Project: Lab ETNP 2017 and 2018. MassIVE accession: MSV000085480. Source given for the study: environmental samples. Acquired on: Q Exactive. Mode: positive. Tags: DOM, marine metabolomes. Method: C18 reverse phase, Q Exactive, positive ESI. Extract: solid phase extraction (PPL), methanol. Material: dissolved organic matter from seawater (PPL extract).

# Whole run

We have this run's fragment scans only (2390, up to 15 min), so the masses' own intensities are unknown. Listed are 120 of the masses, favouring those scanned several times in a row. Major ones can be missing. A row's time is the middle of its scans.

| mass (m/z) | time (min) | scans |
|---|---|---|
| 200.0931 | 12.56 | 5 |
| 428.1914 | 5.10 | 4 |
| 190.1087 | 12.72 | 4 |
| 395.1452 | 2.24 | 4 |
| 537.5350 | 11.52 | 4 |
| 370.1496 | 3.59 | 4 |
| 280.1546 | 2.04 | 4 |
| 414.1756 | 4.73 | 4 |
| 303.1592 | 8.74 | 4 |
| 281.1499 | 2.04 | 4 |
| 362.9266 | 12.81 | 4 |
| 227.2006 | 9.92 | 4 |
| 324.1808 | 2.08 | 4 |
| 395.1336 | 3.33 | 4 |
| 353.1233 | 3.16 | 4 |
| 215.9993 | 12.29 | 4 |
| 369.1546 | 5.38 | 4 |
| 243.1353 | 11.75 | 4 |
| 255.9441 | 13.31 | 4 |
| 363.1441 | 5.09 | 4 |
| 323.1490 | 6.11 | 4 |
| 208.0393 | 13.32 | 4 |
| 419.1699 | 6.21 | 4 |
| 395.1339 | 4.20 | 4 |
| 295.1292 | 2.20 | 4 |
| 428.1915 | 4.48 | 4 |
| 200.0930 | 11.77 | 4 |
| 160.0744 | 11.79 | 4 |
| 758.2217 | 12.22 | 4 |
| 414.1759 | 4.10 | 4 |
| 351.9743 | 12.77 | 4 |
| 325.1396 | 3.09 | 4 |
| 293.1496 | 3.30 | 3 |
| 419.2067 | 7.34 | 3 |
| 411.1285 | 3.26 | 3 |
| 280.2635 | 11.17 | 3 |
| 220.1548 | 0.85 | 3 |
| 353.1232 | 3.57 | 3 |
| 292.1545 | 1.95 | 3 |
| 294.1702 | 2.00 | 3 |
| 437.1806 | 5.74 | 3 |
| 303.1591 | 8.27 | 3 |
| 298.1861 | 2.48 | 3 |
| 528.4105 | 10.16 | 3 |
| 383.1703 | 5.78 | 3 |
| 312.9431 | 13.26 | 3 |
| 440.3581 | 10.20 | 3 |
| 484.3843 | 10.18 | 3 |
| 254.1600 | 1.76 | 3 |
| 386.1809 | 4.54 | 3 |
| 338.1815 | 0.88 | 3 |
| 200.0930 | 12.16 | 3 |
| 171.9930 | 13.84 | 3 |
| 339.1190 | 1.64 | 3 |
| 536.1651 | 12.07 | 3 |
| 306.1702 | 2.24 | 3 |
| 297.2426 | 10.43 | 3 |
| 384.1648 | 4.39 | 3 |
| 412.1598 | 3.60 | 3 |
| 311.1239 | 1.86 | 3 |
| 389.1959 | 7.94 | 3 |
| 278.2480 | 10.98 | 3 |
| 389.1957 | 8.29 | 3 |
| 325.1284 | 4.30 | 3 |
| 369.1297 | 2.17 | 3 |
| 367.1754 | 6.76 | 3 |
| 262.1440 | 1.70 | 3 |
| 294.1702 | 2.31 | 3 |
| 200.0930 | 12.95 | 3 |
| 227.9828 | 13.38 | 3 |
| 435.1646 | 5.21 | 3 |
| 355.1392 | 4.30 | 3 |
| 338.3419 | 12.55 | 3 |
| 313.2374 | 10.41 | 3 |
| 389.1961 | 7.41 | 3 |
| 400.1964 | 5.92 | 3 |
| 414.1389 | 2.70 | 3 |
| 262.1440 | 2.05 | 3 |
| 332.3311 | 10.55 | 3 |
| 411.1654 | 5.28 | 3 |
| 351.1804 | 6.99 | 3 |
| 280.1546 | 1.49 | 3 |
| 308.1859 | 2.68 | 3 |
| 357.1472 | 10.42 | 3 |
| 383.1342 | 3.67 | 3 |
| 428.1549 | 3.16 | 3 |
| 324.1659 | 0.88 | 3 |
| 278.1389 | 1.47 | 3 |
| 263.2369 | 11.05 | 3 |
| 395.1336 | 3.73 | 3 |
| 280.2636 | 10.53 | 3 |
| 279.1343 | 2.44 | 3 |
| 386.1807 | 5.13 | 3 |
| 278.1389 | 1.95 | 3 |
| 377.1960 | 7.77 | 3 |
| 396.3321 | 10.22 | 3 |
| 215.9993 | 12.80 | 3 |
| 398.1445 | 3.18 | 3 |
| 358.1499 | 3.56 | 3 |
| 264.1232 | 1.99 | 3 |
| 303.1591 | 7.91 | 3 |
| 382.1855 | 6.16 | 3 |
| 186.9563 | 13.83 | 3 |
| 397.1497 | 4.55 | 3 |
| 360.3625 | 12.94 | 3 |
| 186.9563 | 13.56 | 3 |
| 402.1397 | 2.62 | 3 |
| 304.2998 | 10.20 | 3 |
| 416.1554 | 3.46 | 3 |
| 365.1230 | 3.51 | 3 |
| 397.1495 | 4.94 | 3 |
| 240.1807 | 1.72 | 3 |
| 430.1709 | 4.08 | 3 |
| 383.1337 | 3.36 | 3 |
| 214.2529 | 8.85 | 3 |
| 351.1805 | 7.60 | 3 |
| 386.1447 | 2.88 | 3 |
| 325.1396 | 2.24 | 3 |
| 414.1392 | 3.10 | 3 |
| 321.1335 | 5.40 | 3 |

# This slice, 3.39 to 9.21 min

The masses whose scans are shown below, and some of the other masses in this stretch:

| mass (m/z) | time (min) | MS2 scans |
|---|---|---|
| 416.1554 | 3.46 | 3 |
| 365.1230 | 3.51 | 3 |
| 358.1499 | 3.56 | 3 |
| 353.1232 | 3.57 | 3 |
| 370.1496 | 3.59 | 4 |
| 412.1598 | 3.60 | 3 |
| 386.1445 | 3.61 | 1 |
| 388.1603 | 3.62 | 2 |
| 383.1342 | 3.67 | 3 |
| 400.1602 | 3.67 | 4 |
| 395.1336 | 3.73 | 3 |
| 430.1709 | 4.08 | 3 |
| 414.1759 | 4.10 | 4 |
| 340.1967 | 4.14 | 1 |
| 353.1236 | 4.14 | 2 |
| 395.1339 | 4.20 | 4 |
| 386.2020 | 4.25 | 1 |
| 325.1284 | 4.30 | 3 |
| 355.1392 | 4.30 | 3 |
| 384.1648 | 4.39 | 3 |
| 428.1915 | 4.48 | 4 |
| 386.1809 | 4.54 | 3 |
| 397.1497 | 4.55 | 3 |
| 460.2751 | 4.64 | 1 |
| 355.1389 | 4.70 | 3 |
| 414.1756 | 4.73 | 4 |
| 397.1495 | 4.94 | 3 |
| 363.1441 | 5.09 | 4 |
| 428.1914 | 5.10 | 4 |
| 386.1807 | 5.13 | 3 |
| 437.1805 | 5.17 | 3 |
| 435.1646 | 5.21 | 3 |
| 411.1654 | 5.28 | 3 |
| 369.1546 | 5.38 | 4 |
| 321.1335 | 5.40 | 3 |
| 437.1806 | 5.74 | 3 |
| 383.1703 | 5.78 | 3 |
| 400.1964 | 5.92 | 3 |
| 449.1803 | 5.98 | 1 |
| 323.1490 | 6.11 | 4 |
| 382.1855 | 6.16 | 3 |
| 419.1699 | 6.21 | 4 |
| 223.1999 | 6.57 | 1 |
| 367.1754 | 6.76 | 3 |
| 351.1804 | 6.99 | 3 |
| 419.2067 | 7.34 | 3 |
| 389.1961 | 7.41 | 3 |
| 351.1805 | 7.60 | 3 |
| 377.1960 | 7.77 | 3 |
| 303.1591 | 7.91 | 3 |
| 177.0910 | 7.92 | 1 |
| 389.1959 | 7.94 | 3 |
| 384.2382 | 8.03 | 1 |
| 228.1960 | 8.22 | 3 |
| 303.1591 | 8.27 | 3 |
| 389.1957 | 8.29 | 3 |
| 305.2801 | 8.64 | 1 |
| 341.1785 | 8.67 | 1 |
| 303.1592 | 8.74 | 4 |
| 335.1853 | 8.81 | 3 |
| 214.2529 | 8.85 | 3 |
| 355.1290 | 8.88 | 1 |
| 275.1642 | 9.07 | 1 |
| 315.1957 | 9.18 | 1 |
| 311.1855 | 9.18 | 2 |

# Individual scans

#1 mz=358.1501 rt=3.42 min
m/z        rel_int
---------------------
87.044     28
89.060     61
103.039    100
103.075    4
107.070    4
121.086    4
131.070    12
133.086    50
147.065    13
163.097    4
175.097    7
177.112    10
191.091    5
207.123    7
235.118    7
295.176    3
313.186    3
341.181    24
Likely formula C16H20O8 ([M+NH4]+, ion C16H24NO8+). Confidence 0.95.
Annotated peaks:
235.118 = C10H19O6+
207.123 = C9H19O5+
191.091 = C8H15O5+
177.112 = C8H17O4+
175.097 = C8H15O4+
163.097 = C7H15O4+
147.065 = C6H11O4+
133.086 = C6H13O3+
131.070 = C6H11O3+
121.086 = C5H13O3+
107.070 = C4H11O3+
103.075 = C5H11O2+
103.039 = C4H7O3+
89.060 = C4H9O2+
87.044 = C4H7O2+

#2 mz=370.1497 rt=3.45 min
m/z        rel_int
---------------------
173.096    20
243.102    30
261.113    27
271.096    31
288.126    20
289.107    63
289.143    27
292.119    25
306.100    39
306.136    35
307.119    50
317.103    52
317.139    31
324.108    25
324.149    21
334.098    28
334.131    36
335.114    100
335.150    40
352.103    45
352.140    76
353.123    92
Ion formula C17H24NO8+; adduct and structure open. Confidence 1.00.
Annotated peaks:
353.123 = C17H21O8+
352.140 = C17H22NO7+
335.114 = C17H19O7+
324.108 = C15H18NO7+
317.103 = C17H17O6+
289.107 = C16H17O5+
261.113 = C15H17O4+
243.102 = C15H15O3+
173.096 = C12H13O+

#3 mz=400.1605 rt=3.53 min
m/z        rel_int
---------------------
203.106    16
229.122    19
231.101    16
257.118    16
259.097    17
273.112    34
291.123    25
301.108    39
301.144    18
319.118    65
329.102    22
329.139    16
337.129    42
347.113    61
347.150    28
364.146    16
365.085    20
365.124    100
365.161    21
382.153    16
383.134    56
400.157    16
Ion formula C18H26NO9+; adduct and structure open. Confidence 1.00.
Annotated peaks:
400.157 = precursor
383.134 = C18H23O9+
365.124 = C18H21O8+
347.113 = C18H19O7+
337.129 = C17H21O7+
329.102 = C18H17O6+
319.118 = C17H19O6+
301.108 = C17H17O5+
291.123 = C16H19O5+
273.112 = C16H17O4+
259.097 = C15H15O4+
257.118 = C16H17O3+
231.101 = C14H15O3+
229.122 = C15H17O2+
203.106 = C13H15O2+

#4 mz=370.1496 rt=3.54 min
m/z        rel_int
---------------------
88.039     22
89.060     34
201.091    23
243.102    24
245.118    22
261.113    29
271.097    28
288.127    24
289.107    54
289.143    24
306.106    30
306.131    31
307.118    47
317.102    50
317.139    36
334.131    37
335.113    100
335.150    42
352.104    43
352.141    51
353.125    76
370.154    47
Ion formula C17H24NO8+; adduct and structure open. Confidence 1.00.
Annotated peaks:
370.154 = precursor
335.113 = C17H19O7+
317.102 = C17H17O6+
307.118 = C16H19O6+
289.107 = C16H17O5+
271.097 = C16H15O4+
261.113 = C15H17O4+
245.118 = C15H17O3+
243.102 = C15H15O3+
201.091 = C13H13O2+
89.060 = C4H9O2+

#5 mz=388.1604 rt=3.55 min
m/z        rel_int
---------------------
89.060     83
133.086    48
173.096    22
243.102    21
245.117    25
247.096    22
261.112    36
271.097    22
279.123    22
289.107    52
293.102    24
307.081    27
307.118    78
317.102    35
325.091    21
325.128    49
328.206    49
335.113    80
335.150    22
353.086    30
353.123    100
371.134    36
Ion formula C17H26NO9+; adduct and structure open. Confidence 1.00.
Annotated peaks:
371.134 = C17H23O9+
353.123 = C17H21O8+
335.113 = C17H19O7+
325.128 = C16H21O7+
325.091 = C15H17O8+
317.102 = C17H17O6+
307.118 = C16H19O6+
307.081 = C15H15O7+
293.102 = C15H17O6+
289.107 = C16H17O5+
279.123 = C15H19O5+
271.097 = C16H15O4+
261.112 = C15H17O4+
247.096 = C14H15O4+
245.117 = C15H17O3+
243.102 = C15H15O3+
173.096 = C12H13O+
133.086 = C6H13O3+
89.060 = C4H9O2+

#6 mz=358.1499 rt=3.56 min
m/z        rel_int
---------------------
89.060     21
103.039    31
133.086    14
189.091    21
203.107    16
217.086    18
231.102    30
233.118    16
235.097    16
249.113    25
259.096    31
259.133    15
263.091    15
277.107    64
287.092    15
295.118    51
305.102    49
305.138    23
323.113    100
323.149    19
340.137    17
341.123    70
Ion formula C16H24NO8+; adduct and structure open. Confidence 1.00.
Annotated peaks:
341.123 = C16H21O8+
323.113 = C16H19O7+
305.102 = C16H17O6+
295.118 = C15H19O6+
287.092 = C16H15O5+
277.107 = C15H17O5+
263.091 = C14H15O5+
259.096 = C15H15O4+
249.113 = C14H17O4+
235.097 = C13H15O4+
233.118 = C14H17O3+
231.102 = C14H15O3+
217.086 = C13H13O3+
203.107 = C13H15O2+
189.091 = C12H13O2+
133.086 = C6H13O3+
103.039 = C4H7O3+
89.060 = C4H9O2+

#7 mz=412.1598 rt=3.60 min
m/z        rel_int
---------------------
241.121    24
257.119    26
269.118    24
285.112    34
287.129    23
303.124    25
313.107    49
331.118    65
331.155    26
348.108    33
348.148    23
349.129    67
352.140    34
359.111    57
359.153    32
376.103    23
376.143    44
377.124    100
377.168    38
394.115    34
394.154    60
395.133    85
Ion formula C19H26NO9+; adduct and structure open. Confidence 0.99.
Annotated peaks:
395.133 = C19H23O9+
377.124 = C19H21O8+
352.140 = C17H22NO7+
349.129 = C18H21O7+
348.108 = C17H18NO7+
331.118 = C18H19O6+
313.107 = C18H17O5+
303.124 = C17H19O5+
285.112 = C17H17O4+
269.118 = C17H17O3+

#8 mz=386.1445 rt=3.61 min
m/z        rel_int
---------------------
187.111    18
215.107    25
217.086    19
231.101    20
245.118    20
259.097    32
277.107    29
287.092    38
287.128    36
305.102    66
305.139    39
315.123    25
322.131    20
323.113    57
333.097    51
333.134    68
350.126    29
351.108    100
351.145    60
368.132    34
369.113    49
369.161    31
Likely formula C17H20O9 ([M+NH4]+, ion C17H24NO9+). Confidence 0.95.
Annotated peaks:
351.108 = C17H19O8+
333.097 = C17H17O7+
323.113 = C16H19O7+
305.102 = C16H17O6+
287.092 = C16H15O5+
277.107 = C15H17O5+
259.097 = C15H15O4+
245.118 = C15H17O3+
231.101 = C14H15O3+
217.086 = C13H13O3+
215.107 = C14H15O2+
187.111 = C13H15O+

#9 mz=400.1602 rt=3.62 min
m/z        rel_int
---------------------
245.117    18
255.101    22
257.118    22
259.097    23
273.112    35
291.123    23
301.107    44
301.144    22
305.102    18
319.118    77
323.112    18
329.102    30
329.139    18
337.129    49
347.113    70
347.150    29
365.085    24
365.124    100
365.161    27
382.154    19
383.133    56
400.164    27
Likely formula C18H22O9 ([M+NH4]+, ion C18H26NO9+). Confidence 0.98.
Annotated peaks:
400.164 = precursor
383.133 = C18H23O9+
365.124 = C18H21O8+
347.113 = C18H19O7+
337.129 = C17H21O7+
329.102 = C18H17O6+
323.112 = C16H19O7+
319.118 = C17H19O6+
305.102 = C16H17O6+
301.107 = C17H17O5+
291.123 = C16H19O5+
273.112 = C16H17O4+
259.097 = C15H15O4+
257.118 = C16H17O3+
255.101 = C16H15O3+
245.117 = C15H17O3+

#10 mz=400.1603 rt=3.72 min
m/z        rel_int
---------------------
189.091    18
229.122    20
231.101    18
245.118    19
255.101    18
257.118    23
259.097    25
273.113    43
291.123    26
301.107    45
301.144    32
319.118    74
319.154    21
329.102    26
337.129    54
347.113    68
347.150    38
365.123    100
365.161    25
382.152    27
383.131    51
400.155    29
Ion formula C18H26NO9+; adduct and structure open. Confidence 1.00.
Annotated peaks:
365.123 = C18H21O8+
347.113 = C18H19O7+
337.129 = C17H21O7+
329.102 = C18H17O6+
319.118 = C17H19O6+
301.107 = C17H17O5+
291.123 = C16H19O5+
273.113 = C16H17O4+
259.097 = C15H15O4+
257.118 = C16H17O3+
255.101 = C16H15O3+
245.118 = C15H17O3+
231.101 = C14H15O3+
229.122 = C15H17O2+
189.091 = C12H13O2+

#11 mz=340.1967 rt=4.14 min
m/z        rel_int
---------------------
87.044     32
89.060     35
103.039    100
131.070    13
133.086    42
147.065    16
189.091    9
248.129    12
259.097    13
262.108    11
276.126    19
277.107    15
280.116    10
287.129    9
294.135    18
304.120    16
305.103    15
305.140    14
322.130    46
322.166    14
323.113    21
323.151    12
Tentatively 1,4,7,10,13,16,19-heptaoxacyclohenicosan-2-one, O=C1COCCOCCOCCOCCOCCOCCO1 (C14H26O8, [M+NH4]+). A better scan would help confirm this. Confidence 0.58.
Annotated peaks:
147.065 = C6H11O4+
133.086 = C6H13O3+
131.070 = C6H11O3+
103.039 = C4H7O3+
89.060 = C4H9O2+
87.044 = C4H7O2+
Ranked candidates for C14H26O8 [M+NH4]+:
1,4,7,10,13,16,19-heptaoxacyclohenicosan-2-one, O=C1COCCOCCOCCOCCOCCOCCO1 (58%)
something else (42%)

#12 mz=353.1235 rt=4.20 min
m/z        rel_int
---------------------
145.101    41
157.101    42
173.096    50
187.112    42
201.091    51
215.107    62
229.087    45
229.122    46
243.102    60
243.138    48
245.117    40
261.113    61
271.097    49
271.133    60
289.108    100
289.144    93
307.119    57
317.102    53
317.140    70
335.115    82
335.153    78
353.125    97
Ion formula C17H21O8+; adduct and structure open. Confidence 1.00.
Annotated peaks:
353.125 = precursor
317.102 = C17H17O6+
289.108 = C16H17O5+
271.097 = C16H15O4+
261.113 = C15H17O4+
245.117 = C15H17O3+
243.102 = C15H15O3+
229.122 = C15H17O2+
229.087 = C14H13O3+
215.107 = C14H15O2+
201.091 = C13H13O2+
187.112 = C13H15O+
173.096 = C12H13O+
157.101 = C12H13+
145.101 = C11H13+

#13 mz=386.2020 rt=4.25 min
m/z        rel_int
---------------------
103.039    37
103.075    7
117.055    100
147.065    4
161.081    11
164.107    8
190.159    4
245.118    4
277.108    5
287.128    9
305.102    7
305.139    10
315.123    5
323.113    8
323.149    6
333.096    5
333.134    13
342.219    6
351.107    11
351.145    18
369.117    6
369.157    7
Tentatively COC(=O)COCCOCCOCCOCCOCCOCC(=O)O or a related isomer (C15H28O10, [M+NH4]+). Confidence 0.51.
Annotated peaks:
190.159 = C13H20N+
164.107 = C10H14NO+
161.081 = C7H13O4+
147.065 = C6H11O4+
117.055 = C5H9O3+
103.075 = C5H11O2+
103.039 = C4H7O3+
Ranked candidates for C15H28O10 [M+NH4]+:
COC(=O)COCCOCCOCCOCCOCCOCC(=O)O (25%)
something else (75%)

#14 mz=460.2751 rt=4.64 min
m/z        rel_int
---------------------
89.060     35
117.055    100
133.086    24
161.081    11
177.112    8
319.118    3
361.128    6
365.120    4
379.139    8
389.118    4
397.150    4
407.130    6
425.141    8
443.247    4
Likely formula C19H38O11 ([M+NH4]+, ion C19H42NO11+). Confidence 0.99. Class: Carboxylic acids and derivatives.
Annotated peaks:
443.247 = C19H39O11+
177.112 = C8H17O4+
161.081 = C7H13O4+
133.086 = C6H13O3+
117.055 = C5H9O3+
89.060 = C4H9O2+
Ranked candidates for C19H38O11 [M+NH4]+:
COC(=O)COCCOCCOCCOCCOCCOCCOCCOCCO (23%)
O=C(O)CCOCCOCCOCCOCCOCCOCCOCCOCCO (7%)
something else (70%)

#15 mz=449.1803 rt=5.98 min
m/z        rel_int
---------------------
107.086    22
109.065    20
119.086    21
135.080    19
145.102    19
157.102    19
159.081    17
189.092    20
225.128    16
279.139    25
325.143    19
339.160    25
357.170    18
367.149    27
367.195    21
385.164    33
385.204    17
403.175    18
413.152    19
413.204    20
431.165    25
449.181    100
Ion formula C23H29O9+; adduct and structure open. Confidence 0.95.
Annotated peaks:
449.181 = precursor
403.175 = C22H27O7+
385.164 = C22H25O6+
357.170 = C21H25O5+
339.160 = C21H23O4+
325.143 = C20H21O4+
279.139 = C19H19O2+
225.128 = C16H17O+
189.092 = C12H13O2+
159.081 = C11H11O+
157.102 = C12H13+
145.102 = C11H13+
135.080 = C9H11O+
119.086 = C9H11+
109.065 = C7H9O+
107.086 = C8H11+

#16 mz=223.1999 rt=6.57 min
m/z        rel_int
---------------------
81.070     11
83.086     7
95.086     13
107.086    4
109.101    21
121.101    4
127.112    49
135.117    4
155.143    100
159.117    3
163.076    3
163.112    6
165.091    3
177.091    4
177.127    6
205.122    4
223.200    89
Formula: undetermined. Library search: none.

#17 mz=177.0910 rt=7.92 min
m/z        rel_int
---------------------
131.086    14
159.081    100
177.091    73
Ion formula C11H13O2+; adduct and structure open. Confidence 1.00.
Annotated peaks:
177.091 = precursor
159.081 = C11H11O+
131.086 = C10H11+

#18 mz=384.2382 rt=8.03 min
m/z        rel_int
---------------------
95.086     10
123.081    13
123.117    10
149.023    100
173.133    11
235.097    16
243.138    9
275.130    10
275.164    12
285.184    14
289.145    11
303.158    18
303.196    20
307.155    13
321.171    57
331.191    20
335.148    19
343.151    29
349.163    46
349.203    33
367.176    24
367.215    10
Ion formula C20H34NO6+; adduct and structure open. Confidence 0.95.
Annotated peaks:
331.191 = C20H27O4+
321.171 = C18H25O5+
307.155 = C17H23O5+
303.196 = C19H27O3+
303.158 = C18H23O4+
285.184 = C19H25O2+
275.164 = C17H23O3+
173.133 = C13H17+
149.023 = C8H5O3+
123.117 = C9H15+
123.081 = C8H11O+
95.086 = C7H11+

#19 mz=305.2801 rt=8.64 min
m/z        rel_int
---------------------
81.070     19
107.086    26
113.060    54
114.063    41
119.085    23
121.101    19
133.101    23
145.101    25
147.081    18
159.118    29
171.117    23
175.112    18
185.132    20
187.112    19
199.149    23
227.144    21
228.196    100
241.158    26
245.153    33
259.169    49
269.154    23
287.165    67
Ion formula C16H37N2O3+; adduct and structure open. Another ion of the same compound would help confirm this.

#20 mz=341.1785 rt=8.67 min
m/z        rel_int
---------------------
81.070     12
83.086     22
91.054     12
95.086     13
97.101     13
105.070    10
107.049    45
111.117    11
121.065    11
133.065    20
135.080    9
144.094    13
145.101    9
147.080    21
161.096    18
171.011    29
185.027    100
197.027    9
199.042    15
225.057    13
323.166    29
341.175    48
Tentative composition C18H29O4S+. Confidence 0.76.
Annotated peaks:
341.175 = precursor
225.057 = C11H13O3S+
199.042 = C9H11O3S+
197.027 = C9H9O3S+
185.027 = C8H9O3S+
171.011 = C7H7O3S+
161.096 = C11H13O+
147.080 = C10H11O+
145.101 = C11H13+
144.094 = C11H12+•
135.080 = C9H11O+
133.065 = C9H9O+
121.065 = C8H9O+
111.117 = C8H15+
107.049 = C7H7O+
105.070 = C8H9+
97.101 = C7H13+
95.086 = C7H11+
91.054 = C7H7+
83.086 = C6H11+
81.070 = C6H9+

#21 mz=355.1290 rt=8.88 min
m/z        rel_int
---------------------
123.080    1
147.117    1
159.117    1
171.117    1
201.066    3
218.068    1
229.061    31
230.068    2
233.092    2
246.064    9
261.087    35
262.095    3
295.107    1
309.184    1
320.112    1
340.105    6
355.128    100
Likely formula C19H18N2O5 ([M+H]+, ion C19H19N2O5+). Confidence 0.86.
Annotated peaks:
355.128 = precursor
340.105 = C18H16N2O5+•
261.087 = C13H13N2O4+
246.064 = C12H10N2O4+•
233.092 = C12H13N2O3+
229.061 = C12H9N2O3+
201.066 = C11H9N2O2+
159.117 = C12H15+

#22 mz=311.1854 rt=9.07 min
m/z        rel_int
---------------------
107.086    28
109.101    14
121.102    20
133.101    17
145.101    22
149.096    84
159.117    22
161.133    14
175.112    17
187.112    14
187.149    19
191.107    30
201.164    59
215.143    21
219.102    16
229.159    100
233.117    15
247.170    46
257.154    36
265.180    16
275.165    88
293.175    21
Level 3: related to the [M+H]+ ion of 5,8-Dihydroxy-3,5,8-trimethyl-4a,5,6,7,7a,8,9,9a-octahydroazuleno[6,5-b]furan-2(4H)-one, CC1=C2CC3C(CCC3(C)O)C(C)(O)CC2OC1=O, with +C2H4O (+44.0262 Da). That gives C17H26O5 ([M+H]+). Treat the relationship as a lead only.
Annotated peaks:
293.175 = C17H25O4+
275.165 = C17H23O3+
257.154 = C17H21O2+
247.170 = C16H23O2+
233.117 = C14H17O3+
229.159 = C16H21O+
215.143 = C15H19O+
191.107 = C12H15O2+
187.149 = C14H19+
175.112 = C12H15O+
161.133 = C12H17+
159.117 = C12H15+
149.096 = C10H13O+
145.101 = C11H13+
133.101 = C10H13+
121.102 = C9H13+
107.086 = C8H11+

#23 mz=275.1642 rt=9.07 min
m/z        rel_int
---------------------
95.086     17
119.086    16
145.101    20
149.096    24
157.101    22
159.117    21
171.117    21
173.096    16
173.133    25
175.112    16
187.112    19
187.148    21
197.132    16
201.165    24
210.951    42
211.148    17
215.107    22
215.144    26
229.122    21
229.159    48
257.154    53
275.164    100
Ion formula C17H23O3+; adduct and structure open. Confidence 1.00.
Annotated peaks:
275.164 = precursor
257.154 = C17H21O2+
229.159 = C16H21O+
229.122 = C15H17O2+
215.144 = C15H19O+
215.107 = C14H15O2+
211.148 = C16H19+
201.165 = C15H21+
197.132 = C15H17+
187.148 = C14H19+
187.112 = C13H15O+
175.112 = C12H15O+
173.133 = C13H17+
173.096 = C12H13O+
171.117 = C13H15+
159.117 = C12H15+
157.101 = C12H13+
149.096 = C10H13O+
145.101 = C11H13+
119.086 = C9H11+
95.086 = C7H11+

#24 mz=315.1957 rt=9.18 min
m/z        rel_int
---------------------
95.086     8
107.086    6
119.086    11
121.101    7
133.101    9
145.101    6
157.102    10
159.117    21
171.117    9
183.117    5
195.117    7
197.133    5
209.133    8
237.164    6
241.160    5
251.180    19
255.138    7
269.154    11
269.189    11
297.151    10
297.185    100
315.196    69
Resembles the [M+H]+ spectrum of 3,8,12,16-tetramethyl-7,18-dioxatricyclo[13.3.0.06,8]octadeca-2,11,15-trien-17-one (CC1=CCCC2(C)OC2CCC(C)=CC2OC(=O)C(C)=C2CC1, m/z 317.2111); the precursor differs by -H2. Likely C20H26O3, observed as [M+H]+. The scaffold is a hypothesis.
Annotated peaks:
315.196 = precursor
297.185 = C20H25O2+
269.189 = C19H25O+
251.180 = C19H23+
209.133 = C16H17+
197.133 = C15H17+
195.117 = C15H15+
183.117 = C14H15+
171.117 = C13H15+
159.117 = C12H15+
157.102 = C12H13+
145.101 = C11H13+
133.101 = C10H13+
121.101 = C9H13+
119.086 = C9H11+
107.086 = C8H11+
95.086 = C7H11+

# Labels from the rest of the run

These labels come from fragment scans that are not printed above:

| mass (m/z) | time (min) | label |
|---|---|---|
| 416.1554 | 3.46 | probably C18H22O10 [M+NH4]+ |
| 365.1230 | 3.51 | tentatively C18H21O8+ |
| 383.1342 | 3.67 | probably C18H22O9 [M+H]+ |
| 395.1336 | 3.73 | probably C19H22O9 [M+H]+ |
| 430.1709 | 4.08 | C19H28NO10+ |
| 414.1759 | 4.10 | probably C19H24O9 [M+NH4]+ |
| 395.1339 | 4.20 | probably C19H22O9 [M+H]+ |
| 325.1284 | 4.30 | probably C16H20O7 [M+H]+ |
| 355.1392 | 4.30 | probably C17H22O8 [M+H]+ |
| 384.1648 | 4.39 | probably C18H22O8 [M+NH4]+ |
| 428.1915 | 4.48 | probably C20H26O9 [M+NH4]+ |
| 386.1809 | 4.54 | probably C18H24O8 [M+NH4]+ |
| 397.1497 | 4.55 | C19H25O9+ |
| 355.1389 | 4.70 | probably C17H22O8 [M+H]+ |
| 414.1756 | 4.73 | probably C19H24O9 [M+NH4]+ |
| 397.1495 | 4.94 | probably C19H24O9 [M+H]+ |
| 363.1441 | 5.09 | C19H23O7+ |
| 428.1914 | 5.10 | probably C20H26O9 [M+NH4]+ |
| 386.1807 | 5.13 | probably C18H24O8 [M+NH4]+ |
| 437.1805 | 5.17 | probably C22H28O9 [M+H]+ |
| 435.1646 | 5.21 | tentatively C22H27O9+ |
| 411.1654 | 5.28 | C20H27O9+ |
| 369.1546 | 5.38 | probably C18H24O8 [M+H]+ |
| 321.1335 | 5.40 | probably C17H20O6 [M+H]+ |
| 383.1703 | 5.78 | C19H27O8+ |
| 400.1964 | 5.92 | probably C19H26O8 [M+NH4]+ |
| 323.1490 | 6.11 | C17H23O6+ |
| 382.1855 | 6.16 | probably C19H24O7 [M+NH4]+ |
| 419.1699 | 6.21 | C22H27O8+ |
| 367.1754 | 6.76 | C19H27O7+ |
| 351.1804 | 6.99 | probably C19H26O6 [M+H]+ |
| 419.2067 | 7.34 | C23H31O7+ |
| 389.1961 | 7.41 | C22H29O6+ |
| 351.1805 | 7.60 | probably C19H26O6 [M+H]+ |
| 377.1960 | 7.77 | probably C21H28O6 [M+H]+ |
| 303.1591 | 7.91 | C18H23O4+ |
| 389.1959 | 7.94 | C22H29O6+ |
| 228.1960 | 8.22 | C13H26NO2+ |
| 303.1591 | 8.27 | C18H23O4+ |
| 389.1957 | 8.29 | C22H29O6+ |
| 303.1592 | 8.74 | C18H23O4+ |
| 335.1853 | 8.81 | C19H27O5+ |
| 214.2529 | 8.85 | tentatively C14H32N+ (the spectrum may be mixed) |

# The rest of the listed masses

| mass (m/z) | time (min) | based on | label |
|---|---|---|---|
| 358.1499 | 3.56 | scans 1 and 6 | probably C16H20O8 [M+NH4]+ |
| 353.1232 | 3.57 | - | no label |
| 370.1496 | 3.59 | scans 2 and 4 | C17H24NO8+ |
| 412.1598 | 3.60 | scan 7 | C19H26NO9+ |
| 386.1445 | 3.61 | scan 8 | probably C17H20O9 [M+NH4]+ |
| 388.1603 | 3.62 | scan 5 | C17H26NO9+ |
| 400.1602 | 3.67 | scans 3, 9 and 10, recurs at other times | probably C18H22O9 [M+NH4]+ (perhaps background, or a peak's tail) |
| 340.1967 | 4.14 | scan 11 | tentatively 1,4,7,10,13,16,19-heptaoxacyclohenicosan-2-one, C14H26O8 [M+NH4]+, usually a lab contaminant |
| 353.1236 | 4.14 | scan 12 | C17H21O8+ |
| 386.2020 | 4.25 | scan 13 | tentatively COC(=O)COCCOCCOCCOCCOCCOCC(=O)O or an isomer, C15H28O10 [M+NH4]+, usually a lab contaminant |
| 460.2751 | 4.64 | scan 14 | probably C19H38O11 [M+NH4]+, in a PEG-type series, so probably a contaminant |
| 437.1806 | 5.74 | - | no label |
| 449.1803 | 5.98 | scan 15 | C23H29O9+ |
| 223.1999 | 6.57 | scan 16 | no label |
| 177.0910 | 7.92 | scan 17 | C11H13O2+ |
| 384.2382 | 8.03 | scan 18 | C20H34NO6+ |
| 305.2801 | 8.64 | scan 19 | probably C16H37N2O3+ |
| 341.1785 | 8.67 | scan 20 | tentatively C18H29O4S+ |
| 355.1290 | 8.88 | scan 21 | probably C19H18N2O5 [M+H]+ |
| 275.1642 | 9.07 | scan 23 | C17H23O3+ |
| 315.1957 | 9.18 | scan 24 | probably C20H26O3 [M+H]+ |
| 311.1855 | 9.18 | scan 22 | probably C17H26O5 [M+H]+ |